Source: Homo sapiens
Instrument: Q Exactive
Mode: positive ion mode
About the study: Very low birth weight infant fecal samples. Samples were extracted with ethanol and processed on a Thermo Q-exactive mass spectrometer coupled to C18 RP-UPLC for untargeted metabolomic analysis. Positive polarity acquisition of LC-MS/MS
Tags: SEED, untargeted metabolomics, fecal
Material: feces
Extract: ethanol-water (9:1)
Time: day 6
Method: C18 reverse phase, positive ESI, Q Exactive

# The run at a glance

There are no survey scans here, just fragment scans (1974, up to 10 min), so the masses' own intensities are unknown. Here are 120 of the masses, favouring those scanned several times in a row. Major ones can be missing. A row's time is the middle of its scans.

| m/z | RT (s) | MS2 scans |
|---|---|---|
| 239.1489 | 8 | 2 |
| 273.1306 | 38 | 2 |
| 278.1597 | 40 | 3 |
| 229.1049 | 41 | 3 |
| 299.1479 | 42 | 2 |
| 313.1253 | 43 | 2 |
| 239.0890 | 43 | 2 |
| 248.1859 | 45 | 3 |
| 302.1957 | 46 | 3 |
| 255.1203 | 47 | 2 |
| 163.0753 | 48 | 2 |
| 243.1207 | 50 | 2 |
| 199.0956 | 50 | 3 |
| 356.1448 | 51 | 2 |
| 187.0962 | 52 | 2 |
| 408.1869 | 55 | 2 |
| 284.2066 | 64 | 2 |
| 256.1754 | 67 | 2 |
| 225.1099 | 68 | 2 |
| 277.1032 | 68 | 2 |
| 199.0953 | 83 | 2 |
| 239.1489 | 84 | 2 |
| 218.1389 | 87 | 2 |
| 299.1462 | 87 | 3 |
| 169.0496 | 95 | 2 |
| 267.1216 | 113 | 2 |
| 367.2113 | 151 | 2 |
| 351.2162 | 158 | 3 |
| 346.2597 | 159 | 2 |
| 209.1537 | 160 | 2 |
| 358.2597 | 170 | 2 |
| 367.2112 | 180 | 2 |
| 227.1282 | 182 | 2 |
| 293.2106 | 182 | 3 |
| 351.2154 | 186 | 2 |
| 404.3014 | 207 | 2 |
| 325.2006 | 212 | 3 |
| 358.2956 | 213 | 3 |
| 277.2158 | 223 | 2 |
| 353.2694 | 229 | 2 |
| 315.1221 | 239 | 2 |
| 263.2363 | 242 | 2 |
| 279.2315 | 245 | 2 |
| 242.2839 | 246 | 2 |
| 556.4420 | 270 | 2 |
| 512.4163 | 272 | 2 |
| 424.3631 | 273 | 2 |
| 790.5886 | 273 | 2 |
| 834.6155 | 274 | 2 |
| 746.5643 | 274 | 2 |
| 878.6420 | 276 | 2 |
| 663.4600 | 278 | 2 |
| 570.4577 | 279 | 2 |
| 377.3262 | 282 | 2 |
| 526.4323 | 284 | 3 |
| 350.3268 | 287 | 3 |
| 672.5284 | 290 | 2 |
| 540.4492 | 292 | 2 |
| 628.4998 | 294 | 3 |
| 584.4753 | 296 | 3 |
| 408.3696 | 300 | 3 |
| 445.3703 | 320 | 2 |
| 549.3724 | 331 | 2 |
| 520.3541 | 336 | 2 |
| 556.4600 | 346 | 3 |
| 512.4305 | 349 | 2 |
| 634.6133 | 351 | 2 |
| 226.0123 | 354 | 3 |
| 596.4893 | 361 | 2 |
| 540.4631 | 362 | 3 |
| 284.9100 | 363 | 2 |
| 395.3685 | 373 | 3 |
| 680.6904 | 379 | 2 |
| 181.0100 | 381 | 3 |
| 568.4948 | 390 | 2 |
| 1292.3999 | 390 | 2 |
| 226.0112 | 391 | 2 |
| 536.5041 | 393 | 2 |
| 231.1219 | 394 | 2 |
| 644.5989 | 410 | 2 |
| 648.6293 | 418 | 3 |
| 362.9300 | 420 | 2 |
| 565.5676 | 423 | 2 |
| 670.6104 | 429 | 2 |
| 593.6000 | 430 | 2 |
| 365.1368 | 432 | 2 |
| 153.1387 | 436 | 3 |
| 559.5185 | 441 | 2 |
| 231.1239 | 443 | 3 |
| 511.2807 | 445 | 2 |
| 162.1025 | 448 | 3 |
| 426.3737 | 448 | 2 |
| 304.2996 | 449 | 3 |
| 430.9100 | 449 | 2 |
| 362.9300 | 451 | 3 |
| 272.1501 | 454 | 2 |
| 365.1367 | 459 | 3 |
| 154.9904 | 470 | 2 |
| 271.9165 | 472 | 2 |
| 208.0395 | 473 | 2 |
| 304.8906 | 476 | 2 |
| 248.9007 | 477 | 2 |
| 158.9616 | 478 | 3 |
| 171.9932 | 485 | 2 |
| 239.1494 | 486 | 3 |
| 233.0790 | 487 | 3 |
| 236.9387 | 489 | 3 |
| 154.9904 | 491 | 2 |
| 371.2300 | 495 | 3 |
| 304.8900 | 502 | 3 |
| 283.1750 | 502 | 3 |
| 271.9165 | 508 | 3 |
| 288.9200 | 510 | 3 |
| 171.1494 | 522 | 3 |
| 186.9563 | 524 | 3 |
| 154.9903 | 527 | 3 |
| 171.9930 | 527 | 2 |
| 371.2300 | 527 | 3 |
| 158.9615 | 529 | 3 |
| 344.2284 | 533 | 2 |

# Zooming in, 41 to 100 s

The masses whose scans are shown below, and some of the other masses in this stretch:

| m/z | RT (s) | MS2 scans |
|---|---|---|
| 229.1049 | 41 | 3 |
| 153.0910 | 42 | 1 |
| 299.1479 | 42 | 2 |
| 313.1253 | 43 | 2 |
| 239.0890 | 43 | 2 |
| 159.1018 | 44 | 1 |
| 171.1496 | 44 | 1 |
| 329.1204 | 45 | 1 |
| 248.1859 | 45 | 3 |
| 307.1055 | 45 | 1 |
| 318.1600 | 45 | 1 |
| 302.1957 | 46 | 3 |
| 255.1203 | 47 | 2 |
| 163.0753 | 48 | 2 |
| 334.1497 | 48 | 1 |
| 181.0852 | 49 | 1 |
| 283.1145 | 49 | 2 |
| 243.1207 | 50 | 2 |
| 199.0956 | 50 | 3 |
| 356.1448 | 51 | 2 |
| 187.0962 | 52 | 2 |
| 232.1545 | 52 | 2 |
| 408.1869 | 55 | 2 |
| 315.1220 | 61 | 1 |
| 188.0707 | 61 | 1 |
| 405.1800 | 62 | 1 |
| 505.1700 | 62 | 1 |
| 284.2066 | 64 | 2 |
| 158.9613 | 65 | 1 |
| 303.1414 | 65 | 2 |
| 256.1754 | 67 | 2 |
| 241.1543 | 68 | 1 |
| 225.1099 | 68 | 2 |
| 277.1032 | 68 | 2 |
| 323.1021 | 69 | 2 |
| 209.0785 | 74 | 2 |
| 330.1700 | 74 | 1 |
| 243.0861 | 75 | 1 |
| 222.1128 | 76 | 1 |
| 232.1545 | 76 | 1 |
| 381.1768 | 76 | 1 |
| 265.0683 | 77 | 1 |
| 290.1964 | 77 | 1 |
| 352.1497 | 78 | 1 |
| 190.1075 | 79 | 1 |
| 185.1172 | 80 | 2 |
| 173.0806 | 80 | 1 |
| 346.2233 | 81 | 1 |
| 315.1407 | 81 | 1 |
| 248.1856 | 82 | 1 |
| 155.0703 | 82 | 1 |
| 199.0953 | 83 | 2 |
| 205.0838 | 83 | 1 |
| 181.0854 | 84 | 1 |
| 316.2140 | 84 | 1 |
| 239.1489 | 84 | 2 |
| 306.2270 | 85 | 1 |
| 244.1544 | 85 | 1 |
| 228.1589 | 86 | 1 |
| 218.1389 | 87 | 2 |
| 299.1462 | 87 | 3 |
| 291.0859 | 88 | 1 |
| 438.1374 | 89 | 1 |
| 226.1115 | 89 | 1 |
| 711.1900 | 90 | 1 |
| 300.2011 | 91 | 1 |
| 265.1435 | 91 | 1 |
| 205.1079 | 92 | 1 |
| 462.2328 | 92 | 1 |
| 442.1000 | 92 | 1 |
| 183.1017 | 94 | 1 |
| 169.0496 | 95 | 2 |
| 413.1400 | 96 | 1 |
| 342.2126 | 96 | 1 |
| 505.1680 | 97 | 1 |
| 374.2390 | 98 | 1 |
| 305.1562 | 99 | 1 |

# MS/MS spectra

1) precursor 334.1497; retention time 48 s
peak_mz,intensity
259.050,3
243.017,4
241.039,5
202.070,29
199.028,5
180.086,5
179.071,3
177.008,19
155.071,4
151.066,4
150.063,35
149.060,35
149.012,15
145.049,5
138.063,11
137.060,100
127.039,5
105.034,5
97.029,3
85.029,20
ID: The ion is C14H24NO8+. (p = 1.00). Class: Organooxygen compounds.
Peak assignments: 202.070: C8H12NO5+ | 180.086: C6H14NO5+ | 149.060: C9H9O2+ | 145.049: C6H9O4+ | 137.060: C8H9O2+ | 127.039: C6H7O3+ | 105.034: C7H5O+ | 85.029: C4H5O2+

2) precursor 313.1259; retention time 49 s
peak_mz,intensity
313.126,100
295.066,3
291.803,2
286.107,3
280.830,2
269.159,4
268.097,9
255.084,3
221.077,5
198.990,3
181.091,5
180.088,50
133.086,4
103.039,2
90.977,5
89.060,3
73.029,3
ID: Tentative composition C13H22NaO7+. A better scan would help confirm this.

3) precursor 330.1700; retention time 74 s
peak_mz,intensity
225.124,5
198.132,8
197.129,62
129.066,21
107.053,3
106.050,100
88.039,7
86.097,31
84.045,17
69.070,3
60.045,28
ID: Small ions: 129.066 C5H9N2O2+, 106.050 C3H8NO3+, 88.039 C3H6NO2+, 86.097 C5H12N+, 84.045 C4H6NO+, 60.045 C2H6NO+. No formula scored well. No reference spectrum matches.

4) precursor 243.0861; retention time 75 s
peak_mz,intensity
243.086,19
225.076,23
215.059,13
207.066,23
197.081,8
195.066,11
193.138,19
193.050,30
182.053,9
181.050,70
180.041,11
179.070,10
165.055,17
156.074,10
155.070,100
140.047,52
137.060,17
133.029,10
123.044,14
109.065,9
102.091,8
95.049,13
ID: C11H15O6+; most likely C11H14O6 as [M+H]+. No structure assigned. (p = 0.97). Class: Organooxygen compounds.
Peak assignments: 243.086: C11H15O6+ precursor | 225.076: C11H13O5+ (H2O lost) | 207.066: C11H11O4+ (2 H2O lost) | 197.081: C10H13O4+ (CH2O2 lost) | 195.066: C10H11O4+ (CH4O2 lost) | 193.050: C10H9O4+ | 181.050: C9H9O4+ (C2H6O2 lost) | 180.041: C9H8O4+• | 179.070: C10H11O3+ (CH2O2 + H2O lost) | 165.055: C9H9O3+ (C2H6O3 lost) | 155.070: C8H11O3+ (C3H4O3 lost) | 140.047: C7H8O3+• | 137.060: C8H9O2+ | 133.029: C8H5O2+ | 123.044: C7H7O2+ | 109.065: C7H9O+ | 95.049: C6H7O+
Candidates for C11H14O6 [M+H]+, with the chance of each: 2,3-dihydroxy-1-(4-hydroxy-3,5-dimethoxyphenyl)propan-1-one, COc1cc(C(=O)C(O)CO)cc(OC)c1O 0.48 | methyl 2-hydroxy-2-(4-hydroxy-3,5-dimethoxyphenyl)acetate, COC(=O)C(O)c1cc(OC)c(O)c(OC)c1 0.04 | something else 0.48

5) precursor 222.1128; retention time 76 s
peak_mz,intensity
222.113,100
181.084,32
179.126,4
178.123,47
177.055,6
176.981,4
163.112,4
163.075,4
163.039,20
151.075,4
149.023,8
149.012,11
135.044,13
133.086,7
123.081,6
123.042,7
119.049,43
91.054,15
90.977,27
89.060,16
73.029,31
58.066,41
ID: The ion is C12H16NO3+. (p = 0.99).
Peak assignments: 222.113: C12H16NO3+ precursor | 178.123: C11H16NO+ (CO2 lost) | 177.055: C10H9O3+ (C2H7N lost) | 163.112: C11H15O+ (CHNO2 lost) | 163.075: C10H11O2+ (C2H5NO lost) | 163.039: C9H7O3+ (C3H9N lost) | 151.075: C9H11O2+ (C3H5NO lost) | 149.023: C8H5O3+ (C4H11N lost) | 135.044: C8H7O2+ (C4H9NO lost) | 123.081: C8H11O+ (C4H5NO2 lost) | 119.049: C8H7O+ | 91.054: C7H7+ | 73.029: C3H5O2+ | 58.066: C3H8N+

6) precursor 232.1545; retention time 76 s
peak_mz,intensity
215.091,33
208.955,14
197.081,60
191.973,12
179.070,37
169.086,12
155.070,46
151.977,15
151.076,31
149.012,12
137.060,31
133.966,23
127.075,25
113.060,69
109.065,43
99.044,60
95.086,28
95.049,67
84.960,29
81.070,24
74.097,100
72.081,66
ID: The ion is C11H22NO4+. (p = 0.97).
Peak assignments: 169.086: C9H13O3+ | 155.070: C8H11O3+ | 151.076: C9H11O2+ | 137.060: C8H9O2+ | 127.075: C7H11O2+ | 113.060: C6H9O2+ | 109.065: C7H9O+ | 99.044: C5H7O2+ | 95.086: C7H11+ | 95.049: C6H7O+ | 81.070: C6H9+

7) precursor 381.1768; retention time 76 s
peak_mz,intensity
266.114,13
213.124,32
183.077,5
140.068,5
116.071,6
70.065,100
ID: C17H25N4O6+; most likely C17H24N4O6 as [M+H]+. No structure assigned. (p = 0.99). Class: Polypeptides.
Peak assignments: 266.114: C12H16N3O4+ | 213.124: C10H17N2O3+ | 183.077: C8H11N2O3+ | 116.071: C5H10NO2+ | 70.065: C4H8N+
Candidates for C17H24N4O6 [M+H]+, with the chance of each: O=C1CCC(C(=O)NCC(=O)N2CCCC2C(=O)N2CCCC2C(=O)O)N1 (in silico) 0.20 | something else 0.80

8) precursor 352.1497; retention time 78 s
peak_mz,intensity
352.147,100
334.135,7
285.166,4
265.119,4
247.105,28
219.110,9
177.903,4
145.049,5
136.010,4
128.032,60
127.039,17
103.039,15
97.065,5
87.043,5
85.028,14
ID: C14H23N3NaO6+; most likely C14H23N3O6 as [M+Na]+. No structure assigned. (p = 0.93).
Peak assignments: 352.147: C14H23N3NaO6+ precursor | 265.119: C13H17N2O4+ | 247.105: C11H16N2NaO3+ | 219.110: C10H16N2NaO2+ | 145.049: C6H9O4+ | 128.032: C3H7NNaO3+ | 127.039: C6H7O3+ | 103.039: C4H7O3+ | 97.065: C6H9O+ | 87.043: C4H7O2+ | 85.028: C4H5O2+

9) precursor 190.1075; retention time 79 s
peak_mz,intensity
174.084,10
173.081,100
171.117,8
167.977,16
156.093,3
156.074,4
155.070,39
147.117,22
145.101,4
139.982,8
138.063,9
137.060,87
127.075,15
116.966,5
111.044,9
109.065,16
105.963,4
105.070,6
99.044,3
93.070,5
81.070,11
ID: C8H16NO4+; most likely C8H12O4 as [M+NH4]+. No structure assigned. (p = 0.95).
Peak assignments: 173.081: C8H13O4+ (NH3 lost) | 155.070: C8H11O3+ (H2O + NH3 lost) | 137.060: C8H9O2+ (2 H2O + NH3 lost) | 127.075: C7H11O2+ (CH5NO2 lost) | 111.044: C6H7O2+ | 109.065: C7H9O+ | 93.070: C7H9+ | 81.070: C6H9+

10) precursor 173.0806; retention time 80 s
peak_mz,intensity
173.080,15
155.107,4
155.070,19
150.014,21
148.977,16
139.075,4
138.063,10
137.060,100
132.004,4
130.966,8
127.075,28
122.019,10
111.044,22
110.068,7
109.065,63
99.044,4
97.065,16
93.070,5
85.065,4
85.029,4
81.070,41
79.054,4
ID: Comes out with scan 9, and together they fit one molecule, C8H12O4, as [M+NH4]+ there and [M+H]+ here. So this ion is probably C8H13O4+.
Peak assignments: 173.080: C8H13O4+ precursor | 155.070: C8H11O3+ (H2O lost) | 137.060: C8H9O2+ (2 H2O lost) | 127.075: C7H11O2+ (CH2O2 lost) | 111.044: C6H7O2+ (C2H6O2 lost) | 109.065: C7H9O+ (CH2O2 + H2O lost) | 97.065: C6H9O+ (C2H4O3 lost) | 93.070: C7H9+ (CH4O4 lost) | 85.065: C5H9O+ (C3H4O3 lost) | 81.070: C6H9+ (C2H4O4 lost)

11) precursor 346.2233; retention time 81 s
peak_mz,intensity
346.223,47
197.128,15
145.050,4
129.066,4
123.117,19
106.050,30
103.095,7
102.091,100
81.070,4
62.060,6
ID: C17H32NO6+; most likely C17H31NO6 as [M+H]+. No structure assigned. (p = 0.95).
Peak assignments: 346.223: C17H32NO6+ precursor | 123.117: C9H15+ | 106.050: C3H8NO3+ | 102.091: C5H12NO+ | 62.060: C2H8NO+
Candidates for C17H31NO6 [M+H]+, with the chance of each: CC1(C)CC(OC(=O)CCC(=O)OCCO)CC(C)(C)N1CCO (in silico) 0.16 | CC1(C)CC(OCCOC(=O)CCC(=O)O)CC(C)(C)N1CCO (in silico) 0.05 | something else 0.79

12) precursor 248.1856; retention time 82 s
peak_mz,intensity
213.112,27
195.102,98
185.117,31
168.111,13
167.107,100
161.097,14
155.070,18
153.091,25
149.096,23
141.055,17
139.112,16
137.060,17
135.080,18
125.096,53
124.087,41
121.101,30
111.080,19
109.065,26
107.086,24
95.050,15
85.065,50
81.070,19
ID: C12H26NO4+; most likely C12H22O4 as [M+NH4]+. No structure assigned. (p = 0.93).
Peak assignments: 185.117: C10H17O3+ | 167.107: C10H15O2+ | 153.091: C9H13O2+ | 149.096: C10H13O+ | 139.112: C9H15O+ | 135.080: C9H11O+ | 125.096: C8H13O+ | 121.101: C9H13+ | 111.080: C7H11O+ | 109.065: C7H9O+ | 107.086: C8H11+ | 95.050: C6H7O+ | 85.065: C5H9O+ | 81.070: C6H9+

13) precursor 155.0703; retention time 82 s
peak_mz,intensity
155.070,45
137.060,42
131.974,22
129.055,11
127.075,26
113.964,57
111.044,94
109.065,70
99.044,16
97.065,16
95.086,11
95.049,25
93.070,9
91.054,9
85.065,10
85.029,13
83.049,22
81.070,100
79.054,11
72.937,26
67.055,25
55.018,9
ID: Elutes with scan 9, and the two masses fit one molecule, C8H12O4, as [M+NH4]+ there and [M+H-H2O]+ here. The ion is then C8H11O3+.
Peak assignments: 155.070: C8H11O3+ precursor | 137.060: C8H9O2+ (H2O lost) | 129.055: C6H9O3+ (C2H2 lost) | 127.075: C7H11O2+ (CO lost) | 111.044: C6H7O2+ (C2H4O lost) | 109.065: C7H9O+ (CH2O2 lost) | 99.044: C5H7O2+ (C3H4O lost) | 97.065: C6H9O+ (C2H2O2 lost) | 95.049: C6H7O+ (C2H4O2 lost) | 93.070: C7H9+ (CH2O3 lost) | 91.054: C7H7+ (CH2O2 + H2O lost) | 85.065: C5H9O+ (C3H2O2 lost) | 85.029: C4H5O2+ (C4H6O lost) | 83.049: C5H7O+ (C3H4O2 lost) | 81.070: C6H9+ (C2H2O3 lost) | 79.054: C6H7+ (C2H4O3 lost) | 67.055: C5H7+ (C3H4O3 lost) | 55.018: C3H3O+

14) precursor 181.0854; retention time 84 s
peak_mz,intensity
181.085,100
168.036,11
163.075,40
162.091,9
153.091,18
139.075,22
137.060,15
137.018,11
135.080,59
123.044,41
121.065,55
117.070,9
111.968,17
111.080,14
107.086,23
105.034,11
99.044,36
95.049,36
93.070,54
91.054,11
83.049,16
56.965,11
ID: The ion is C10H13O3+. (p = 1.00).
Peak assignments: 181.085: C10H13O3+ precursor | 163.075: C10H11O2+ (H2O lost) | 153.091: C9H13O2+ (CO lost) | 139.075: C8H11O2+ (C2H2O lost) | 137.060: C8H9O2+ (C2H4O lost) | 135.080: C9H11O+ (CH2O2 lost) | 123.044: C7H7O2+ (C3H6O lost) | 121.065: C8H9O+ (C2H4O2 lost) | 117.070: C9H9+ (CH2O2 + H2O lost) | 111.080: C7H11O+ (C3H2O2 lost) | 107.086: C8H11+ (C2H2O3 lost) | 105.034: C7H5O+ (C3H8O2 lost) | 99.044: C5H7O2+ (C5H6O lost) | 95.049: C6H7O+ (C4H6O2 lost) | 93.070: C7H9+ (C3H4O3 lost) | 91.054: C7H7+ (C3H6O3 lost) | 83.049: C5H7O+ (C5H6O2 lost)

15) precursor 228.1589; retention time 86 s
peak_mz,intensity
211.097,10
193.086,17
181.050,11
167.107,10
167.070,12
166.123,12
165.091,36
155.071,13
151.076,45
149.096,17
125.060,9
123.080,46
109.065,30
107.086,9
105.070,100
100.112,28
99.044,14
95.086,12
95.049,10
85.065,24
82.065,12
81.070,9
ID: The ion is C12H22NO3+. (p = 1.00).
Peak assignments: 167.107: C10H15O2+ (C2H7NO lost) | 166.123: C10H16NO+ (C2H6O2 lost) | 165.091: C10H13O2+ | 155.071: C8H11O3+ (C4H11N lost) | 151.076: C9H11O2+ | 149.096: C10H13O+ | 125.060: C7H9O2+ | 123.080: C8H11O+ | 109.065: C7H9O+ | 107.086: C8H11+ | 105.070: C8H9+ | 99.044: C5H7O2+ | 95.086: C7H11+ | 95.049: C6H7O+ | 85.065: C5H9O+ | 81.070: C6H9+

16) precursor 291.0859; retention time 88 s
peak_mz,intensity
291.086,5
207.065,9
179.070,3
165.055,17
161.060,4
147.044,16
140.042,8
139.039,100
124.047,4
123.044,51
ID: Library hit: epicatechin; C15H14O6; [M+H]+; Oc1cc(O)c2c(c1)OC(c1ccc(O)c(O)c1)C(O)C2. The spectrum does not separate it from 3`,4,4`,5,7-Pentahydroxyflavan (Oc1cc(O)c2c(c1)OC(c1ccc(O)c(O)c1)CC2O). (Phenylpropanoids and polyketides / Flavonoids).
Peak assignments: 291.086: C15H15O6+ precursor | 207.065: C11H11O4+ (C4H4O2 lost) | 179.070: C10H11O3+ | 165.055: C9H9O3+ | 161.060: C10H9O2+ | 147.044: C9H7O2+ | 139.039: C7H7O3+ | 123.044: C7H7O2+

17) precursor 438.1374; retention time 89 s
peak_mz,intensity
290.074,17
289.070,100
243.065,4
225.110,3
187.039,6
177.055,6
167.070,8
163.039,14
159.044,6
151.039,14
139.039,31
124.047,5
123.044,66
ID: C20H24NO10+; most likely C20H20O10 as [M+NH4]+. No structure assigned. (p = 0.99). Class: Flavonoids.
Peak assignments: 289.070: C15H13O6+ | 243.065: C14H11O4+ | 187.039: C11H7O3+ | 177.055: C10H9O3+ | 167.070: C9H11O3+ | 163.039: C9H7O3+ | 159.044: C10H7O2+ | 151.039: C8H7O3+ | 139.039: C7H7O3+ | 123.044: C7H7O2+

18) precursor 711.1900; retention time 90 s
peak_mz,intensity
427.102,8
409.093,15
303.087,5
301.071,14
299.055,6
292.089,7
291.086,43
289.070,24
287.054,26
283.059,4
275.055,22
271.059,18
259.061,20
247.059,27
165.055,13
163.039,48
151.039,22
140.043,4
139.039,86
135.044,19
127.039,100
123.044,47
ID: C35H35O16+; most likely C35H34O16 as [M+H]+. No structure assigned. (p = 0.97). Class: Flavonoids.
Peak assignments: 427.102: C22H19O9+ | 409.093: C22H17O8+ | 303.087: C16H15O6+ | 301.071: C16H13O6+ | 299.055: C16H11O6+ | 291.086: C15H15O6+ | 289.070: C15H13O6+ | 287.054: C15H11O6+ | 283.059: C16H11O5+ | 275.055: C14H11O6+ | 271.059: C15H11O5+ | 259.061: C14H11O5+ | 247.059: C13H11O5+ | 165.055: C9H9O3+ | 163.039: C9H7O3+ | 151.039: C8H7O3+ | 139.039: C7H7O3+ | 135.044: C8H7O2+ | 127.039: C6H7O3+ | 123.044: C7H7O2+
Candidates for C35H34O16 [M+H]+, with the chance of each: Oc1cc(O)c2c(c1)OC(c1ccc(O)c(O)c1)C(OC1OCC(O)C(O)C1O)C2c1c(O)cc(O)c2c1OC(c1ccc(O)c(O)c1)C(O)C2 (in silico) 0.16 | Oc1cc(O)c2c(c1)OC(c1ccc(O)c(O)c1)C(O)C2c1c(OC2OCC(O)C(O)C2O)cc(O)c2c1OC(c1ccc(O)c(O)c1)C(O)C2 0.06 | something else 0.78

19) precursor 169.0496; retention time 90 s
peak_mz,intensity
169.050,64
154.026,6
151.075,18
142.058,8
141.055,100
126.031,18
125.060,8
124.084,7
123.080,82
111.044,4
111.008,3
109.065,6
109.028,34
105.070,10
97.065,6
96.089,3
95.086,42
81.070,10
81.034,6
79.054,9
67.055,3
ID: C8H9O4+; most likely C8H8O4 as [M+H]+. No structure assigned. (p = 0.96).
Peak assignments: 169.050: C8H9O4+ precursor | 141.055: C7H9O3+ (CO lost) | 126.031: C6H6O3+• | 125.060: C7H9O2+ (CO2 lost) | 111.044: C6H7O2+ (C2H2O2 lost) | 109.028: C6H5O2+ (C2H4O2 lost) | 97.065: C6H9O+ (C2O3 lost) | 81.070: C6H9+ (C2O4 lost) | 81.034: C5H5O+ (C3H4O3 lost) | 79.054: C6H7+ (C2H2O4 lost)
Candidates for C8H8O4 [M+H]+, with the chance of each: 2,6-Dimethoxyquinone, COC1=CC(=O)C=C(OC)C1=O 0.18 | 2,5-Dimethoxy-1,4-benzoquinone, COC1=CC(=O)C(OC)=CC1=O 0.14 | 4,5-dimethoxycyclohexa-3,5-diene-1,2-dione, COC1=CC(=O)C(=O)C=C1OC 0.05 | 3,5-dimethoxycyclohexa-3,5-diene-1,2-dione, COC1=CC(=O)C(=O)C(OC)=C1 0.04 | something else 0.59

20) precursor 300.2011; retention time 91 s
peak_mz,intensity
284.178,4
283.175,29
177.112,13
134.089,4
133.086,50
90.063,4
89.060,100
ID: C12H26O7, seen as [M+NH4]+; assigned to Hexaethylene glycol, OCCOCCOCCOCCOCCOCCO. (p = 0.94). Class: Organooxygen compounds.
Peak assignments: 283.175: C12H27O7+ (NH3 lost) | 133.086: C6H13O3+ | 89.060: C4H9O2+
Candidates for C12H26O7 [M+NH4]+, with the chance of each: Hexaethylene glycol, OCCOCCOCCOCCOCCOCCO 0.94 | something else 0.06

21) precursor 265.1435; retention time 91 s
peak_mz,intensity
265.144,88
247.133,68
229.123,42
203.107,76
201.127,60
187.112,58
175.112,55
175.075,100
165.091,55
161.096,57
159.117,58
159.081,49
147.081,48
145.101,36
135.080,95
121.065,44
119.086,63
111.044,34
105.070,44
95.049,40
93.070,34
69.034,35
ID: The ion is C15H21O4+. (p = 1.00).
Peak assignments: 265.144: C15H21O4+ precursor | 247.133: C15H19O3+ (H2O lost) | 229.123: C15H17O2+ (2 H2O lost) | 203.107: C13H15O2+ (C2H6O2 lost) | 201.127: C14H17O+ (CH2O2 + H2O lost) | 187.112: C13H15O+ (C2H6O3 lost) | 175.112: C12H15O+ (C3H6O3 lost) | 175.075: C11H11O2+ (C4H10O2 lost) | 165.091: C10H13O2+ | 161.096: C11H13O+ | 159.117: C12H15+ | 159.081: C11H11O+ | 147.081: C10H11O+ | 145.101: C11H13+ | 135.080: C9H11O+ | 121.065: C8H9O+ | 119.086: C9H11+ | 111.044: C6H7O2+ | 105.070: C8H9+ | 95.049: C6H7O+ | 93.070: C7H9+ | 69.034: C4H5O+

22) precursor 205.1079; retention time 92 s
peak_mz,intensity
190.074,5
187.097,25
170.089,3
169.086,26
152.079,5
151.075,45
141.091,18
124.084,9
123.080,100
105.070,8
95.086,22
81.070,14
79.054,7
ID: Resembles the [M+H]+ spectrum of Hydroxysebacic acid (O=C(O)CCCCCCC(O)CC(=O)O, m/z 219.1227); the precursor differs by -CH2. Formula C9H16O5, [M+H]+. The scaffold is a hypothesis.
Peak assignments: 187.097: C9H15O4+ (H2O lost) | 169.086: C9H13O3+ (2 H2O lost) | 151.075: C9H11O2+ (3 H2O lost) | 141.091: C8H13O2+ (CH2O2 + H2O lost) | 123.080: C8H11O+ | 105.070: C8H9+ | 95.086: C7H11+ | 81.070: C6H9+ | 79.054: C6H7+

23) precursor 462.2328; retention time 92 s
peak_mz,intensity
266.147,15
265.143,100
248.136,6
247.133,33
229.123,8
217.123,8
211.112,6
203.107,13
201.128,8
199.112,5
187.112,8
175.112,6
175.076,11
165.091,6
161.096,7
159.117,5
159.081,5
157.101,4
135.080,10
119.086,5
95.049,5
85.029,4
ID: C21H36NO10+; most likely C21H32O10 as [M+NH4]+. No structure assigned. (p = 0.99). Class: Prenol lipids.
Peak assignments: 265.143: C15H21O4+ | 247.133: C15H19O3+ | 229.123: C15H17O2+ | 217.123: C14H17O2+ | 211.112: C15H15O+ | 203.107: C13H15O2+ | 201.128: C14H17O+ | 199.112: C14H15O+ | 187.112: C13H15O+ | 175.112: C12H15O+ | 175.076: C11H11O2+ | 165.091: C10H13O2+ | 161.096: C11H13O+ | 159.117: C12H15+ | 159.081: C11H11O+ | 157.101: C12H13+ | 135.080: C9H11O+ | 119.086: C9H11+ | 95.049: C6H7O+ | 85.029: C4H5O2+
Candidates for C21H32O10 [M+NH4]+, with the chance of each: dihydrophaseic acid 4-O-glucoside, CC(C=CC1(O)C2(C)COC1(C)CC(OC1OC(CO)C(O)C(O)C1O)C2)=CC(=O)O 0.28 | CC1C2(OC3OC(CO)C(O)C(O)C3O)CC34CC(=O)OC3(CC(O)C4C)C1(C)CO2 0.05 | something else 0.67

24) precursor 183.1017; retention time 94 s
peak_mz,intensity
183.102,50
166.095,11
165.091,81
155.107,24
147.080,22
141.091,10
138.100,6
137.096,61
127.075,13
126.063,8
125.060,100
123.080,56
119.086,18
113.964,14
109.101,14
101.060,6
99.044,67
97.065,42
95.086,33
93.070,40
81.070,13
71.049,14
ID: The ion is C10H15O3+. (p = 1.00).
Peak assignments: 183.102: C10H15O3+ precursor | 165.091: C10H13O2+ (H2O lost) | 155.107: C9H15O2+ (CO lost) | 147.080: C10H11O+ (2 H2O lost) | 141.091: C8H13O2+ (C2H2O lost) | 137.096: C9H13O+ (CH2O2 lost) | 127.075: C7H11O2+ (C3H4O lost) | 125.060: C7H9O2+ (C3H6O lost) | 123.080: C8H11O+ (C2H4O2 lost) | 119.086: C9H11+ (CH2O2 + H2O lost) | 109.101: C8H13+ (C2H2O3 lost) | 101.060: C5H9O2+ (C5H6O lost) | 99.044: C5H7O2+ (C5H8O lost) | 97.065: C6H9O+ (C4H6O2 lost) | 95.086: C7H11+ (C3H4O3 lost) | 93.070: C7H9+ (C3H6O3 lost) | 81.070: C6H9+ | 71.049: C4H7O+

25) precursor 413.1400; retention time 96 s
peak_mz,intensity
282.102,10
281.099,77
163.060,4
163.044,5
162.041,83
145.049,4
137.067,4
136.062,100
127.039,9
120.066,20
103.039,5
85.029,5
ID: [M+H]+ of N6-Threonylcarbamoyladenosine (C15H20N6O8); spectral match. CC(O)C(NC(=O)Nc1ncnc2c1ncn2C1OC(CO)C(O)C1O)C(=O)O. (Nucleosides, nucleotides, and analogues > Purine nucleosides).
Peak assignments: 281.099: C10H13N6O4+ | 162.041: C6H4N5O+ | 136.062: C5H6N5+ protonated adenine | 120.066: C4H10NO3+ | 85.029: C4H5O2+

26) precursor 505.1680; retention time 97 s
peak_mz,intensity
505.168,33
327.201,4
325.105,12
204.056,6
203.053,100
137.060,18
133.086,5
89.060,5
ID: Tentative: Hovetrichoside A (C23H30O11, [M+Na]+), COc1cc(C(CO)C(OC2OC(CO)C(O)C(O)C2O)c2ccc(O)c(OC)c2)ccc1O, or a close isomer. (Stilbenes).
Peak assignments: 505.168: C23H30NaO11+ precursor | 325.105: C17H18NaO5+ | 203.053: C6H12NaO6+ | 137.060: C8H9O2+

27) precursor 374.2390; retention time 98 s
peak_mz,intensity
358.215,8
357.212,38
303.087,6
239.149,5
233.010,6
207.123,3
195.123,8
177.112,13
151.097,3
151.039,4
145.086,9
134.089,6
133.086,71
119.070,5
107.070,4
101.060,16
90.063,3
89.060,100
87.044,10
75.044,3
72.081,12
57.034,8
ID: C15H36NO9+; most likely C15H32O9 as [M+NH4]+. No structure assigned. (p = 0.96). Class: Glycerolipids.
Peak assignments: 357.212: C15H33O9+ (NH3 lost) | 239.149: C10H23O6+ | 195.123: C8H19O5+ | 177.112: C8H17O4+ | 145.086: C7H13O3+ | 133.086: C6H13O3+ | 119.070: C5H11O3+ | 101.060: C5H9O2+ | 89.060: C4H9O2+ | 87.044: C4H7O2+ | 57.034: C3H5O+
Candidates for C15H32O9 [M+NH4]+, with the chance of each: 1,3-bis[2-[2-(2-hydroxyethoxy)ethoxy]ethoxy]propan-2-ol, OCCOCCOCCOCC(O)COCCOCCOCCO 0.32 | OCCOCCOCC(COCCOCCO)OCCOCCO 0.07 | OCCOCCOCCOCCOCCOCCOCC(O)CO 0.04 | something else 0.57

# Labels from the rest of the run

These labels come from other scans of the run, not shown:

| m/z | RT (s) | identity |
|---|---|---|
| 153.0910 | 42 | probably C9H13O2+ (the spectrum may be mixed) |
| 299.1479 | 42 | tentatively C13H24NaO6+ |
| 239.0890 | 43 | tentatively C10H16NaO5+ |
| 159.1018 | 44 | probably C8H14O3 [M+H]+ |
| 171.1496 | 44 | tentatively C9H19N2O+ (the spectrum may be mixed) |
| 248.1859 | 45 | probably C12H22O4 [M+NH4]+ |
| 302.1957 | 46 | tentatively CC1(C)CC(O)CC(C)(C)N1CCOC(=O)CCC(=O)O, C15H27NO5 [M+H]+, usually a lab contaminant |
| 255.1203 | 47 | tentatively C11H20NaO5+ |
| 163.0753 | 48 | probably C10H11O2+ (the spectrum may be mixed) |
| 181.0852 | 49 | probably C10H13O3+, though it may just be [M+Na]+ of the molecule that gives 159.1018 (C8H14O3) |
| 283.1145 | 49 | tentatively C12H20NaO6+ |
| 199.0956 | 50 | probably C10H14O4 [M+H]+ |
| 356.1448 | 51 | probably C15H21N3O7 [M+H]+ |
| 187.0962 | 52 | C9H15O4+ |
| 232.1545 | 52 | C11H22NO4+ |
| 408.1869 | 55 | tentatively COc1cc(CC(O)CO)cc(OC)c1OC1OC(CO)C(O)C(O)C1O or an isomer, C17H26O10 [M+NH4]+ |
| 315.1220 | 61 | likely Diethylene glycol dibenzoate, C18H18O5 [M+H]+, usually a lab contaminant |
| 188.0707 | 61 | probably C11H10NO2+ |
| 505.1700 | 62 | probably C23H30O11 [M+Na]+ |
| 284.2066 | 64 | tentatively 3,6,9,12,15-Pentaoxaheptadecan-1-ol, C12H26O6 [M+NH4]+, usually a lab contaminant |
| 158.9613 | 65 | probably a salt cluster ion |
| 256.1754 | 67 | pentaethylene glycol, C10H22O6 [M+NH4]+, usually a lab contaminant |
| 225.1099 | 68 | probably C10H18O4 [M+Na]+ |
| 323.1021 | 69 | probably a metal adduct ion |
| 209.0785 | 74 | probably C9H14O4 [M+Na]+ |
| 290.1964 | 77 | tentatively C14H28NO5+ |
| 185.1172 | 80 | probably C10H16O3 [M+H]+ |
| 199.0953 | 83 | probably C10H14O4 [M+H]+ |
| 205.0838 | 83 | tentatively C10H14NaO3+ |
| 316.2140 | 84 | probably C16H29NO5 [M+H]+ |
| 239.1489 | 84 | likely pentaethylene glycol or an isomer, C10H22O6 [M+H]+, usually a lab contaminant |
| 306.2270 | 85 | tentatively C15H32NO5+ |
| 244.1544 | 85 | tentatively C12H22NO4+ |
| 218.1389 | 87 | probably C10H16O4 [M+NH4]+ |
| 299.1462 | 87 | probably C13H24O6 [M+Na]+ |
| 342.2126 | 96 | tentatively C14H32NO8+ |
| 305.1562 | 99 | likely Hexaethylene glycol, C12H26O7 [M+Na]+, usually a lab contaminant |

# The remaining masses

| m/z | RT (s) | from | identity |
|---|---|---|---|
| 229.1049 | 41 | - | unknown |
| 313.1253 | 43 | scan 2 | tentatively C13H22NaO7+ |
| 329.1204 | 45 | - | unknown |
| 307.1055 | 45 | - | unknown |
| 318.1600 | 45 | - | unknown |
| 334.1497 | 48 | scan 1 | C14H24NO8+ |
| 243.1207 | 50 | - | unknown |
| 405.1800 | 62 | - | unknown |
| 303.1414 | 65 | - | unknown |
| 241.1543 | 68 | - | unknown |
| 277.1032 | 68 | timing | probably [M+K]+ of the molecule that gives 256.1754 (pentaethylene glycol), usually a lab contaminant |
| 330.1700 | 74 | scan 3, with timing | probably [M+H]+ of the molecule that gives 352.1497 (C14H23N3O6) |
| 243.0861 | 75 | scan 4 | probably C11H14O6 [M+H]+ |
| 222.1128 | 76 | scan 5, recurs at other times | C12H16NO3+ (perhaps background, or a peak's tail) |
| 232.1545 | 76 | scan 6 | C11H22NO4+ |
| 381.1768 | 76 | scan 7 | probably C17H24N4O6 [M+H]+ |
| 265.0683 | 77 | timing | probably [M+Na]+ of the molecule that gives 243.0861 (C11H14O6) |
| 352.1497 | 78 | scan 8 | probably C14H23N3O6 [M+Na]+ |
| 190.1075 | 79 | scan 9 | probably C8H12O4 [M+NH4]+ |
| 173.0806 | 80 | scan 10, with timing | probably [M+H]+ of the molecule that gives 190.1075 (C8H12O4) |
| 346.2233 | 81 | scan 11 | probably C17H31NO6 [M+H]+ |
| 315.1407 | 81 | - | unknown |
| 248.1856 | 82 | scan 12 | probably C12H22O4 [M+NH4]+ |
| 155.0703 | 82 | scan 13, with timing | probably [M+H-H2O]+ of the molecule that gives 190.1075 (C8H12O4) |
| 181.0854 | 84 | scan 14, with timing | probably [M+H-H2O]+ of the molecule that gives 199.0953 (C10H14O4) |
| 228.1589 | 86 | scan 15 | C12H22NO3+ |
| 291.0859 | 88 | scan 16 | putatively epicatechin or an isomer, C15H14O6 [M+H]+ |
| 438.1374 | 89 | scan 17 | probably C20H20O10 [M+NH4]+ |
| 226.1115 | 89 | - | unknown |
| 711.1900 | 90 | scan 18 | probably C35H34O16 [M+H]+ |
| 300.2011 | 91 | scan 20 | Hexaethylene glycol, C12H26O7 [M+NH4]+, usually a lab contaminant |
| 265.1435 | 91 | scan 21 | C15H21O4+ |
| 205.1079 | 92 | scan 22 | probably C9H16O5 [M+H]+ |
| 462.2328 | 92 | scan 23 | probably C21H32O10 [M+NH4]+ |
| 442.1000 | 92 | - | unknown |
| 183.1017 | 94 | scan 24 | C10H15O3+ |
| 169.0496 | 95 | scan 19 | probably C8H8O4 [M+H]+ |
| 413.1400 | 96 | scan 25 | putatively N6-Threonylcarbamoyladenosine, C15H20N6O8 [M+H]+ |
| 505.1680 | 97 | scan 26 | tentatively Hovetrichoside A or an isomer, C23H30O11 [M+Na]+ |
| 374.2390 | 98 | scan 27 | probably C15H32O9 [M+NH4]+ |

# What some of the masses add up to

- At 67 s, 2 masses probably come from one molecule, pentaethylene glycol (C10H22O6), usually a lab contaminant: 256.1754 [M+NH4]+ and 277.1032 [M+K]+.
- At 75 s, 2 masses probably come from one molecule, C11H14O6: 243.0861 [M+H]+ and 265.0683 [M+Na]+.
- At 78 s, 2 masses probably come from one molecule, C14H23N3O6: 352.1497 [M+Na]+ and 330.1700 [M+H]+.
- At 79 s, 3 masses probably come from one molecule, C8H12O4: 190.1075 [M+NH4]+, 173.0806 [M+H]+ and 155.0703 [M+H-H2O]+.
- At 83 s, 2 masses probably come from one molecule, C10H14O4: 199.0953 [M+H]+ and 181.0854 [M+H-H2O]+.